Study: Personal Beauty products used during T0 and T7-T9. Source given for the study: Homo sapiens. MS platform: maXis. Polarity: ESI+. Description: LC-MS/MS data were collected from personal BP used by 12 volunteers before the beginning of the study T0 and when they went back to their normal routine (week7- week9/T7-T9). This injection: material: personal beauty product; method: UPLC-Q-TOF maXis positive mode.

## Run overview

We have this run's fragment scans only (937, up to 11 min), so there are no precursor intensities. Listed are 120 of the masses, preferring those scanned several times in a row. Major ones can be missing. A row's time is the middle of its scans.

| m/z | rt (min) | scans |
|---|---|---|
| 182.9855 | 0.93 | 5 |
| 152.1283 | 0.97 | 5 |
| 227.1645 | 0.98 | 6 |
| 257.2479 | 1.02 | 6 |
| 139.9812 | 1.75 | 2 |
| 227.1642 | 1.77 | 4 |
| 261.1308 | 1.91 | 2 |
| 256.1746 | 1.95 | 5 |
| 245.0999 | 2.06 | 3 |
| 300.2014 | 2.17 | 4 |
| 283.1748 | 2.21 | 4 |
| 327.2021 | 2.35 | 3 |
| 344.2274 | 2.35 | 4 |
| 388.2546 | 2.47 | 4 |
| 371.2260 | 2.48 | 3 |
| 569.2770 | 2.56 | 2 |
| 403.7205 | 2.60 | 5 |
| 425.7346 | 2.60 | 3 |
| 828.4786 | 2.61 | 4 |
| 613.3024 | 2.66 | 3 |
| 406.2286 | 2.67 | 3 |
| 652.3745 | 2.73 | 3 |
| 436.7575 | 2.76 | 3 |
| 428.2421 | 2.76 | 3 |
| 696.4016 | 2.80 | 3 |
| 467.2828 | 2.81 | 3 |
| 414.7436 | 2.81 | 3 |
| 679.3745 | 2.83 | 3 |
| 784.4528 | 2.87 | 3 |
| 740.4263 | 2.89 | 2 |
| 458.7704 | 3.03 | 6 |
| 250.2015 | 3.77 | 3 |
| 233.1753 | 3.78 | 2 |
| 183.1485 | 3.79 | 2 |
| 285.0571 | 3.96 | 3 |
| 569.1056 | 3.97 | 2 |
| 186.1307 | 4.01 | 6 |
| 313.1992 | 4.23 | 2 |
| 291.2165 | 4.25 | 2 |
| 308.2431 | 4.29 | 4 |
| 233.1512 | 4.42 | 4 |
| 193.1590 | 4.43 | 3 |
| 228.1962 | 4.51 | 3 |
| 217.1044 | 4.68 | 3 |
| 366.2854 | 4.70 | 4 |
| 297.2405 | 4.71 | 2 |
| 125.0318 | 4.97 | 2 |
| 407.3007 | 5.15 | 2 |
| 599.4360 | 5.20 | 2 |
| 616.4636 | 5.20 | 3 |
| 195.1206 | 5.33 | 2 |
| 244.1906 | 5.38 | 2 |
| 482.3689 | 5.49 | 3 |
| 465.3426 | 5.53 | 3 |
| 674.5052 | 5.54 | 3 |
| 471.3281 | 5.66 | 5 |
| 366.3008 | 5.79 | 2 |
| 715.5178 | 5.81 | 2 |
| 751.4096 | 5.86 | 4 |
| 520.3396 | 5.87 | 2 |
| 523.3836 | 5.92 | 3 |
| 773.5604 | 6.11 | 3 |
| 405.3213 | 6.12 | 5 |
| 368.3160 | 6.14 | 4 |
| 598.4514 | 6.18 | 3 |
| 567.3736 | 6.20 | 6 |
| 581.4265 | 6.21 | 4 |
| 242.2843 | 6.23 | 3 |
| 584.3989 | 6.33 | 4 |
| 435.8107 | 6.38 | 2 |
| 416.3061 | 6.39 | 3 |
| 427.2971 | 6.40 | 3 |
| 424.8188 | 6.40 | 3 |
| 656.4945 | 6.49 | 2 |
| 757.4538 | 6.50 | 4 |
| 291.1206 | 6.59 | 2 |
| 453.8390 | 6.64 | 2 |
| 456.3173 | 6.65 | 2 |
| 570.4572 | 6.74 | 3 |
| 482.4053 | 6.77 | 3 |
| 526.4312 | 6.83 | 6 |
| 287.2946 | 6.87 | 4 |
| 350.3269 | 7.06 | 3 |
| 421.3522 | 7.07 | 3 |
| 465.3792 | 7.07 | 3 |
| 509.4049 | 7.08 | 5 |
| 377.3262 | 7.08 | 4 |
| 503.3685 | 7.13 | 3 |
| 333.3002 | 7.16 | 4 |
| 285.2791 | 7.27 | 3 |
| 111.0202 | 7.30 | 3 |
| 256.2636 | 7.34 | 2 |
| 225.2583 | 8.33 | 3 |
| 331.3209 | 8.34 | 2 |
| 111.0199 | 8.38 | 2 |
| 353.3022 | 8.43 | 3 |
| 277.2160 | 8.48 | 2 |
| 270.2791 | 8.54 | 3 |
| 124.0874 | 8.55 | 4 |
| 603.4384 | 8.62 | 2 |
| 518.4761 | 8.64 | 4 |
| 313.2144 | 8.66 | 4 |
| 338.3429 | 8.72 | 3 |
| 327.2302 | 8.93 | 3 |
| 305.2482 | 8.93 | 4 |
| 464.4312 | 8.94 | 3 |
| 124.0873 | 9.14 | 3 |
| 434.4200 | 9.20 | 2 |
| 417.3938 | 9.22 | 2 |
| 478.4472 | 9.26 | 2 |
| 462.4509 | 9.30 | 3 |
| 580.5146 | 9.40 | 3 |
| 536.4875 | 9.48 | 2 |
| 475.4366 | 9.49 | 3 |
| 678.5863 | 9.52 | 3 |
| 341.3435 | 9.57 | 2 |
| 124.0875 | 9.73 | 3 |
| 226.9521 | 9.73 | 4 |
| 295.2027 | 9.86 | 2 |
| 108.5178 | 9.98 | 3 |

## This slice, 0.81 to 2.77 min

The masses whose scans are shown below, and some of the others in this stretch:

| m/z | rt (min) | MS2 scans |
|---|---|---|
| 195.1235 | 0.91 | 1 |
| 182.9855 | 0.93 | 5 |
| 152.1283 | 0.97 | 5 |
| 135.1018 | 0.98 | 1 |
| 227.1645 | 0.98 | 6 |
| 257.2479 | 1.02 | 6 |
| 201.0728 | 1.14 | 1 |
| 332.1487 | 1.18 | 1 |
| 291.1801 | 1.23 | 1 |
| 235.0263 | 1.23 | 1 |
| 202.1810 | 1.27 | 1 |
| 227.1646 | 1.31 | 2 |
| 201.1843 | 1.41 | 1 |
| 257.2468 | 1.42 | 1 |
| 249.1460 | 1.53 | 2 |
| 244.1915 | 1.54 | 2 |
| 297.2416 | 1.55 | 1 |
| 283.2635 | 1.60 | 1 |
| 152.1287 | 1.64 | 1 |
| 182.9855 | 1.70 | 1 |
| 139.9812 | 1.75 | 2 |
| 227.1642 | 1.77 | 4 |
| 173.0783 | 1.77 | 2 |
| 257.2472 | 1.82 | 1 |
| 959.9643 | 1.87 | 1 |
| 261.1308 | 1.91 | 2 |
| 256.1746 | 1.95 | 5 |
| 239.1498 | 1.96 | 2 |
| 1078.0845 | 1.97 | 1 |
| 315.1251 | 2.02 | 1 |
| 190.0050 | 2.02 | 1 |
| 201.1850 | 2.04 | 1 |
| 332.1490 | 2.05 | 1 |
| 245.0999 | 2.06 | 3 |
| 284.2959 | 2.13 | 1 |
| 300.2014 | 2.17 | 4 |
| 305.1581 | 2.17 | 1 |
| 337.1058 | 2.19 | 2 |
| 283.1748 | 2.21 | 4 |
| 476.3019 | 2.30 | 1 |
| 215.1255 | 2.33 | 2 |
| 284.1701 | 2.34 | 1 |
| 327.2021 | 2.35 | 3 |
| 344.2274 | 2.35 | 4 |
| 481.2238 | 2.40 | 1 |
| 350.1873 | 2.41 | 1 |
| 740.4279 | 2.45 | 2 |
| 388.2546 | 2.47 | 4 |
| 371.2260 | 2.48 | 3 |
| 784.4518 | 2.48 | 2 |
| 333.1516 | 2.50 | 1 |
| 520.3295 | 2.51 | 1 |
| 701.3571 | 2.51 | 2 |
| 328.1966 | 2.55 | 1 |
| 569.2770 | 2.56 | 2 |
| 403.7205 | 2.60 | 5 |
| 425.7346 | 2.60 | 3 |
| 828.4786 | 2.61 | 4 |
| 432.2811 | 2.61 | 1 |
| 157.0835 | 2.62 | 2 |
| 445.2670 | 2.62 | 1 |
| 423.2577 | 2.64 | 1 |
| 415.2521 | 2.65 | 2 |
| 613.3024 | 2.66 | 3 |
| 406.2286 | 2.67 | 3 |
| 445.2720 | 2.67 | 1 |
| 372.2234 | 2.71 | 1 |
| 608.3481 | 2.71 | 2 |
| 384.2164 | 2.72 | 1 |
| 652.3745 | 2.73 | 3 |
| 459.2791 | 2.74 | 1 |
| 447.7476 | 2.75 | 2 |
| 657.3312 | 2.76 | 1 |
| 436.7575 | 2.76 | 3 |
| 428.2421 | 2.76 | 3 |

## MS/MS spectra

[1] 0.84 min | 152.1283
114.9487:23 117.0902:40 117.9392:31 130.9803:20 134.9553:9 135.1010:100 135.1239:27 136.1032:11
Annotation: The ion is C6H18NO3+.
Peaks: 117.0902 = C6H13O2+; 135.1010 = C6H15O3+

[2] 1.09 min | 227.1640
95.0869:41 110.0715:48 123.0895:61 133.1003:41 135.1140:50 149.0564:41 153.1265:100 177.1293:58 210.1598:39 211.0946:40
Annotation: Ion C13H23O3+, likely [M+H]+ of C13H22O3; structure open. Much of the strong signal is not assigned to this ion.

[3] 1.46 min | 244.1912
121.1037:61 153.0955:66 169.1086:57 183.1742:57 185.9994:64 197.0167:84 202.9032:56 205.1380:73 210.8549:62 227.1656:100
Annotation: Tentative composition C13H26NO3+. Much of the strong signal is not assigned to this ion.

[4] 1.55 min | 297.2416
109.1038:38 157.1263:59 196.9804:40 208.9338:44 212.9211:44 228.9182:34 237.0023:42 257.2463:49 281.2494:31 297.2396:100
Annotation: Tentative composition C18H33O3+. This spectrum alone may not be enough to confirm it. Much of the strong signal is not assigned to this ion.

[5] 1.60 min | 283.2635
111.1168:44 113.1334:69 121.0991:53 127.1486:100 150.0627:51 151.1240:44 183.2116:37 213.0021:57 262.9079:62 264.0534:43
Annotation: The ion is C18H35O2+. Much of the strong signal is not assigned to this ion.

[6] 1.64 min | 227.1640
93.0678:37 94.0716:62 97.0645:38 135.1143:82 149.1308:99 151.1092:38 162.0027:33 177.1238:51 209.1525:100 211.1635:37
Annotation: The ion is C13H23O3+. This scan alone may not settle the call. Much of the strong signal is not assigned to this ion.

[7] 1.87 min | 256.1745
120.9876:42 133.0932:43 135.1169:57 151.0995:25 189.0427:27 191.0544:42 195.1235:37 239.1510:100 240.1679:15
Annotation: The ion is C10H26NO6+. This scan alone may not settle the call.

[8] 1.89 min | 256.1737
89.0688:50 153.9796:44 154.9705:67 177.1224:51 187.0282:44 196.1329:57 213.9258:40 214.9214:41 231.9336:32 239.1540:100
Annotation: The ion is C10H26NO6+. This scan alone may not settle the call. Much of the strong signal is not assigned to this ion.

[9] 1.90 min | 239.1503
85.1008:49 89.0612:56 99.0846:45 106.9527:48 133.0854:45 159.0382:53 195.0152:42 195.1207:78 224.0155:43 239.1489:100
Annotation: The ion is C10H23O6+. This scan alone may not settle the call. Much of the strong signal is not assigned to this ion.

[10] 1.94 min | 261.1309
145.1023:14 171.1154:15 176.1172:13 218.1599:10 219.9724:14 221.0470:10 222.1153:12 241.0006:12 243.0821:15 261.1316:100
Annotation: Tentative composition C10H22NaO6+. This ion alone may not settle the call.

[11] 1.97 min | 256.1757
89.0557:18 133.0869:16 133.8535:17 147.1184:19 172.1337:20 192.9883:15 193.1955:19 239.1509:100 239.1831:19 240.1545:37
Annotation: The ion is C10H26NO6+. This scan alone may not settle the call.

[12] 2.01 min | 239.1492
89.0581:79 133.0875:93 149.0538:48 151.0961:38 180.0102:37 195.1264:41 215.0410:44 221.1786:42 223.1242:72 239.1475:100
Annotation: The ion is C10H23O6+. This scan alone may not settle the call. Much of the strong signal is not assigned to this ion.

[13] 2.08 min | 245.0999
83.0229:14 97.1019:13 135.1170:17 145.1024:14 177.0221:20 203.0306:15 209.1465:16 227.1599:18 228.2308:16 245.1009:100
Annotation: Small ions: 83.0229 C3H3N2O+.

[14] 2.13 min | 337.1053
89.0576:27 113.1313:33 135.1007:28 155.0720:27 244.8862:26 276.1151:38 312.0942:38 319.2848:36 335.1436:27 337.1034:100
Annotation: Small ions: 135.1007 C6H15O3+, 113.1313 C8H17+.

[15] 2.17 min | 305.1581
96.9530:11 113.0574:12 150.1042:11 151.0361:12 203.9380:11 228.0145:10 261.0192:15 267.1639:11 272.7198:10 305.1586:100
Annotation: Tentative composition C12H26NaO7+. This ion alone may not settle the call.

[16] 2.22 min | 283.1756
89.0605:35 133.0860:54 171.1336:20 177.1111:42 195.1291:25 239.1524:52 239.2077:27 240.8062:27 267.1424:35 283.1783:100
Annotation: Small ions: 89.0605 C4H9O2+. Often a marker: 89.0605 (polyethylene glycol unit); isomers are possible.

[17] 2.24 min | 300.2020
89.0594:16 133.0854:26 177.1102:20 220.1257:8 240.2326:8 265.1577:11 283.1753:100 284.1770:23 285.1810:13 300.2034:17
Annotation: Tentative composition C12H30NO7+. This ion alone may not settle the call.
Peaks: 89.0594 = C4H9O2+; 133.0854 = C6H13O3+; 283.1753 = C12H27O7+; 300.2034 = precursor

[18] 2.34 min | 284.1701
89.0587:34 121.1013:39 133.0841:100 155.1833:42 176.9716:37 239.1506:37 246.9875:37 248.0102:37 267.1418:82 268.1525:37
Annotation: Mass differences fit NH3 to 267.1418. Small ions: 121.1013 C9H13+, 89.0587 C4H9O2+. Often a marker: 89.0587 (polyethylene glycol unit); isomers are possible.

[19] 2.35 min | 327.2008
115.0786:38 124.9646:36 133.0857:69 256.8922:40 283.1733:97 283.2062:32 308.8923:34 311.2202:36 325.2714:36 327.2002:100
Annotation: Tentatively heptaethylene glycol, OCCOCCOCCOCCOCCOCCOCCO (C14H30O8, [M+H]+). Much of the strong signal is not assigned to this ion.

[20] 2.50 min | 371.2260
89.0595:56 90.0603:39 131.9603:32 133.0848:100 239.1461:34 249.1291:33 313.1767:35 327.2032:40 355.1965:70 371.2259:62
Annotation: Tentative composition C16H35O9+. Much of the strong signal is not assigned to this ion.

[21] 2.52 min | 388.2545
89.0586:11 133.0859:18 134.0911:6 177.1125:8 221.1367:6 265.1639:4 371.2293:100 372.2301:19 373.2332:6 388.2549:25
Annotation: Likely Octaethylene glycol, OCCOCCOCCOCCOCCOCCOCCOCCO (C16H34O9, [M+NH4]+). This scan alone may not settle the call.
Peaks: 89.0586 = C4H9O2+ from *CCOCCO; 133.0859 = C6H13O3+ from *CCOCCOCCO; 177.1125 = C8H17O4+ from *CCOCCOCCOCCO; 371.2293 = C16H35O9+; 388.2549 = precursor
Candidates for C16H34O9 [M+NH4]+, with the chance of each: Octaethylene glycol, OCCOCCOCCOCCOCCOCCOCCOCCO 0.79; none of these 0.21

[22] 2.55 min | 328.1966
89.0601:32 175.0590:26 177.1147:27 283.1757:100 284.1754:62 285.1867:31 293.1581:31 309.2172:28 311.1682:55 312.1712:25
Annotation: Mass differences fit NH3 to 311.1682, H2O + NH3 to 293.1581, CH3NO to 283.1757. Small ions: 89.0601 C4H9O2+. Often a marker: 89.0601 (polyethylene glycol unit); isomers are possible.

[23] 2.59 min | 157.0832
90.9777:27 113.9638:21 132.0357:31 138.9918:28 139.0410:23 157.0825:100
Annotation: Tentative composition C6H14NaO3+. This ion alone may not settle the call.

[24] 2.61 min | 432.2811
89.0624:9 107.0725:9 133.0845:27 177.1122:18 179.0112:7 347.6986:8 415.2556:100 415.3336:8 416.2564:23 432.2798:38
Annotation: Likely Nonaethylene glycol, OCCOCCOCCOCCOCCOCCOCCOCCOCCO (C18H38O10, [M+NH4]+). This scan alone may not settle the call.
Peaks: 133.0845 = C6H13O3+ from *CCOCCOCCO; 177.1122 = C8H17O4+ from *CCOCCOCCOCCO; 415.2556 = C18H39O10+; 432.2798 = precursor
Candidates for C18H38O10 [M+NH4]+, with the chance of each: Nonaethylene glycol, OCCOCCOCCOCCOCCOCCOCCOCCOCCO 0.81; none of these 0.19

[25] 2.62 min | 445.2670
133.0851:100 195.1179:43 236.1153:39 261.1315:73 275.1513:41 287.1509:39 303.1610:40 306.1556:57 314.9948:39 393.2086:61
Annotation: Tentative composition C19H41O11+. This scan alone may not settle the call. Much of the strong signal is not assigned to this ion.

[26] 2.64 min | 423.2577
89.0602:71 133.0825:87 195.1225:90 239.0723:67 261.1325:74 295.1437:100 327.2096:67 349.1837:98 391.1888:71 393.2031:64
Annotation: Tentative composition C19H36N4NaO5+. This spectrum alone may not be enough to confirm it.
Peaks: 261.1325 = C11H18N4NaO2+; 349.1837 = C15H26N4NaO4+

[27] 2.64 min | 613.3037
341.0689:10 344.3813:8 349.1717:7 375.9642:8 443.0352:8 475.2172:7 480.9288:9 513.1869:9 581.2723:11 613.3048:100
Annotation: Tentative composition C35H41N4O6+. This scan alone may not settle the call.

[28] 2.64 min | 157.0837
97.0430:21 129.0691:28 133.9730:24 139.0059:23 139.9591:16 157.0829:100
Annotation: Tentative composition C6H14NaO3+. This ion alone may not settle the call.

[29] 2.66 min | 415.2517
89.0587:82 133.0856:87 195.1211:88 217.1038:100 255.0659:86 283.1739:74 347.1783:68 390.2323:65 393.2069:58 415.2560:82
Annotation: Comes out with scan 24, and the two masses fit one molecule, C18H38O10, as [M+NH4]+ there and [M+H]+ here. That would make the ion C18H39O10+.

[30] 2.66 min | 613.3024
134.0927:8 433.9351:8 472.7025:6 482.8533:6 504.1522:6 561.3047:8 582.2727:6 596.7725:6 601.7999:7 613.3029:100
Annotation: Tentative composition C35H41N4O6+. This scan alone may not settle the call.

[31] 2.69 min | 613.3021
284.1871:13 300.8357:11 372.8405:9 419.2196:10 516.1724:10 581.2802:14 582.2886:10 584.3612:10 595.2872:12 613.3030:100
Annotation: Tentative composition C35H41N4O6+.

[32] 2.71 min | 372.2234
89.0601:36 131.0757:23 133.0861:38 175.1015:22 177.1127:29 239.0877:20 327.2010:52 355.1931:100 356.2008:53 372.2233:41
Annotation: Mass differences fit CH3NO to 327.2010. Small ions: 89.0601 C4H9O2+. Often a marker: 89.0601 (polyethylene glycol unit); isomers are possible.

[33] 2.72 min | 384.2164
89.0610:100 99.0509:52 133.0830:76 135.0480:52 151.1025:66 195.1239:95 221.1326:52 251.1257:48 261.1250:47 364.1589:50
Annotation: Tentative composition C23H30NO4+. Much of the strong signal is not assigned to this ion.

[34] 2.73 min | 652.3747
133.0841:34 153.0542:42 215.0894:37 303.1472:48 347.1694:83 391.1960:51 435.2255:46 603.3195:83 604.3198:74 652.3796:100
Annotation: No annotation.

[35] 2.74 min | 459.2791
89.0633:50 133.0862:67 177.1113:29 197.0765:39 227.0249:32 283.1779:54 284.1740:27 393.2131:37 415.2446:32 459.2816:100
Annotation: Tentative composition C20H43O11+. This scan alone may not settle the call. Much of the strong signal is not assigned to this ion.

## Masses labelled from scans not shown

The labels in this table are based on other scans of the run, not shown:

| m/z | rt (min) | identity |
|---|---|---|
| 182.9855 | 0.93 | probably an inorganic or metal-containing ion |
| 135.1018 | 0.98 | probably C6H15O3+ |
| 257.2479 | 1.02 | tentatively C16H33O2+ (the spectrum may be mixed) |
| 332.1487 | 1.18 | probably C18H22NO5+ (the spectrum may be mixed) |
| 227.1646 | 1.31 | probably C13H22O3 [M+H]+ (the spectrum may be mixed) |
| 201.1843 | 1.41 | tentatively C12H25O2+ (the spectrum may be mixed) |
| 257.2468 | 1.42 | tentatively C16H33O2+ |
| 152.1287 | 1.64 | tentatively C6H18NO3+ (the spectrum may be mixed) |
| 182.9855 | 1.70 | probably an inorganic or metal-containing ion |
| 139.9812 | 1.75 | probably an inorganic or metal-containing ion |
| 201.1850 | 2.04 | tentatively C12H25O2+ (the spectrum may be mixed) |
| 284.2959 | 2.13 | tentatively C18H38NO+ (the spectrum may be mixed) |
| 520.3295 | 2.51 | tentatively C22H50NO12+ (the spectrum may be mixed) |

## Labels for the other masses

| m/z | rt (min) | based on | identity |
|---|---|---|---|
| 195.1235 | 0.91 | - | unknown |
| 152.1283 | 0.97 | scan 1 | C6H18NO3+ |
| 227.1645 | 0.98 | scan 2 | probably C13H22O3 [M+H]+ (the spectrum may be mixed) |
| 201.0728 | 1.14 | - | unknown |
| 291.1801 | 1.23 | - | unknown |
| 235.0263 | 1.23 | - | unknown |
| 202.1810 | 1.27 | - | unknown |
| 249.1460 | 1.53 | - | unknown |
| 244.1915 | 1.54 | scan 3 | tentatively C13H26NO3+ (the spectrum may be mixed) |
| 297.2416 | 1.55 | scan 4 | tentatively C18H33O3+ (the spectrum may be mixed) |
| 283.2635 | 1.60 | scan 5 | probably C18H35O2+ (the spectrum may be mixed) |
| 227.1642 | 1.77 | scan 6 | probably C13H23O3+ (the spectrum may be mixed) |
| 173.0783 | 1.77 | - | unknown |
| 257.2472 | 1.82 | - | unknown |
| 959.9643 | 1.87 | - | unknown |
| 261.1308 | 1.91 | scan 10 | tentatively C10H22NaO6+ |
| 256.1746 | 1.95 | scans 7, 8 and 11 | probably C10H26NO6+, in a PEG-type series, so probably a contaminant |
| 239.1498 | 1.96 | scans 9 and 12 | probably C10H23O6+ (the spectrum may be mixed), in a PEG-type series, so probably a contaminant |
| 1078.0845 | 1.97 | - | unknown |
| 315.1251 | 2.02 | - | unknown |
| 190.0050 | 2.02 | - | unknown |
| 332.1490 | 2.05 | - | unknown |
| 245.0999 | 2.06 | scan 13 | unknown |
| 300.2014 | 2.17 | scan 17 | tentatively C12H30NO7+, in a PEG-type series, so probably a contaminant |
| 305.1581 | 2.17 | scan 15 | tentatively C12H26NaO7+ |
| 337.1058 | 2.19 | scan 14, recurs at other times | unknown (perhaps background, or a peak's tail) |
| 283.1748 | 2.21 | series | likely a PEG-type polymer or detergent, one of a series with steps of C2H4O |
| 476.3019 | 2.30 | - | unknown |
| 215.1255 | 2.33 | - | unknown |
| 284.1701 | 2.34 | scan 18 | unknown |
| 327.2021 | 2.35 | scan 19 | tentatively heptaethylene glycol, C14H30O8 [M+H]+ (the spectrum may be mixed), usually a lab contaminant |
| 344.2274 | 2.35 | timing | probably [M+NH4]+ of the molecule that gives 327.2021 (tentatively heptaethylene glycol), usually a lab contaminant |
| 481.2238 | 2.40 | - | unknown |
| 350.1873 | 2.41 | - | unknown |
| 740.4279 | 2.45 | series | likely a PEG-type polymer or detergent, one of a series with steps of C2H4O |
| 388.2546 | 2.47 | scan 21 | likely Octaethylene glycol, C16H34O9 [M+NH4]+, usually a lab contaminant |
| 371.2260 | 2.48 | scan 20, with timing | probably [M+H]+ of the molecule that gives 388.2546 (likely Octaethylene glycol), usually a lab contaminant |
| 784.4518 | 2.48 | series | likely a PEG-type polymer or detergent, one of a series with steps of C2H4O |
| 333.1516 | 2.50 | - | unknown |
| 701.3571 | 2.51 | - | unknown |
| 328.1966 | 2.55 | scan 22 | unknown |
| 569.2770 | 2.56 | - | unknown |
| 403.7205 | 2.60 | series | likely a PEG-type polymer or detergent, one of a series with steps of C2H4O |
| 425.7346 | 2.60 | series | likely a PEG-type polymer or detergent, one of a series with steps of C2H4O |
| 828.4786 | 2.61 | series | likely a PEG-type polymer or detergent, one of a series with steps of C2H4O |
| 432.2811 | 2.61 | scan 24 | likely Nonaethylene glycol, C18H38O10 [M+NH4]+, usually a lab contaminant |
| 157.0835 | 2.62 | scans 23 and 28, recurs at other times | tentatively C6H14NaO3+ (perhaps background, or a peak's tail) |
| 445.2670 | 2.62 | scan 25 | tentatively C19H41O11+ (the spectrum may be mixed) |
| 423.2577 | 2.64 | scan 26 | tentatively C19H36N4NaO5+ |
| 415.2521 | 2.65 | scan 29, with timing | probably [M+H]+ of the molecule that gives 432.2811 (likely Nonaethylene glycol), usually a lab contaminant |
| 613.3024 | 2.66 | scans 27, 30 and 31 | tentatively C35H41N4O6+ |
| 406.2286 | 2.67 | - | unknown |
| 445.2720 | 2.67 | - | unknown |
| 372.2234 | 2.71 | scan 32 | unknown |
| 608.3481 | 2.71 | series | likely a PEG-type polymer or detergent, one of a series with steps of C2H4O |
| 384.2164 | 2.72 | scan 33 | tentatively C23H30NO4+ (the spectrum may be mixed) |
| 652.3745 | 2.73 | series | likely a PEG-type polymer or detergent, one of a series with steps of C2H4O |
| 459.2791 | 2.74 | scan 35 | tentatively C20H43O11+ (the spectrum may be mixed), in a PEG-type series, so probably a contaminant |
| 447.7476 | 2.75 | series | likely a PEG-type polymer or detergent, one of a series with steps of C2H4O |
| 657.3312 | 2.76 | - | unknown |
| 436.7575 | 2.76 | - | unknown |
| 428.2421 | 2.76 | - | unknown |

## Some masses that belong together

- At 2.35 min, 2 masses probably come from one molecule, tentatively heptaethylene glycol (C14H30O8), usually a lab contaminant: 327.2021 [M+H]+ and 344.2274 [M+NH4]+.
- At 2.47 min, 2 masses probably come from one molecule, likely Octaethylene glycol (C16H34O9), usually a lab contaminant: 388.2546 [M+NH4]+ and 371.2260 [M+H]+.
- At 2.61 min, 2 masses probably come from one molecule, likely Nonaethylene glycol (C18H38O10), usually a lab contaminant: 432.2811 [M+NH4]+ and 415.2521 [M+H]+.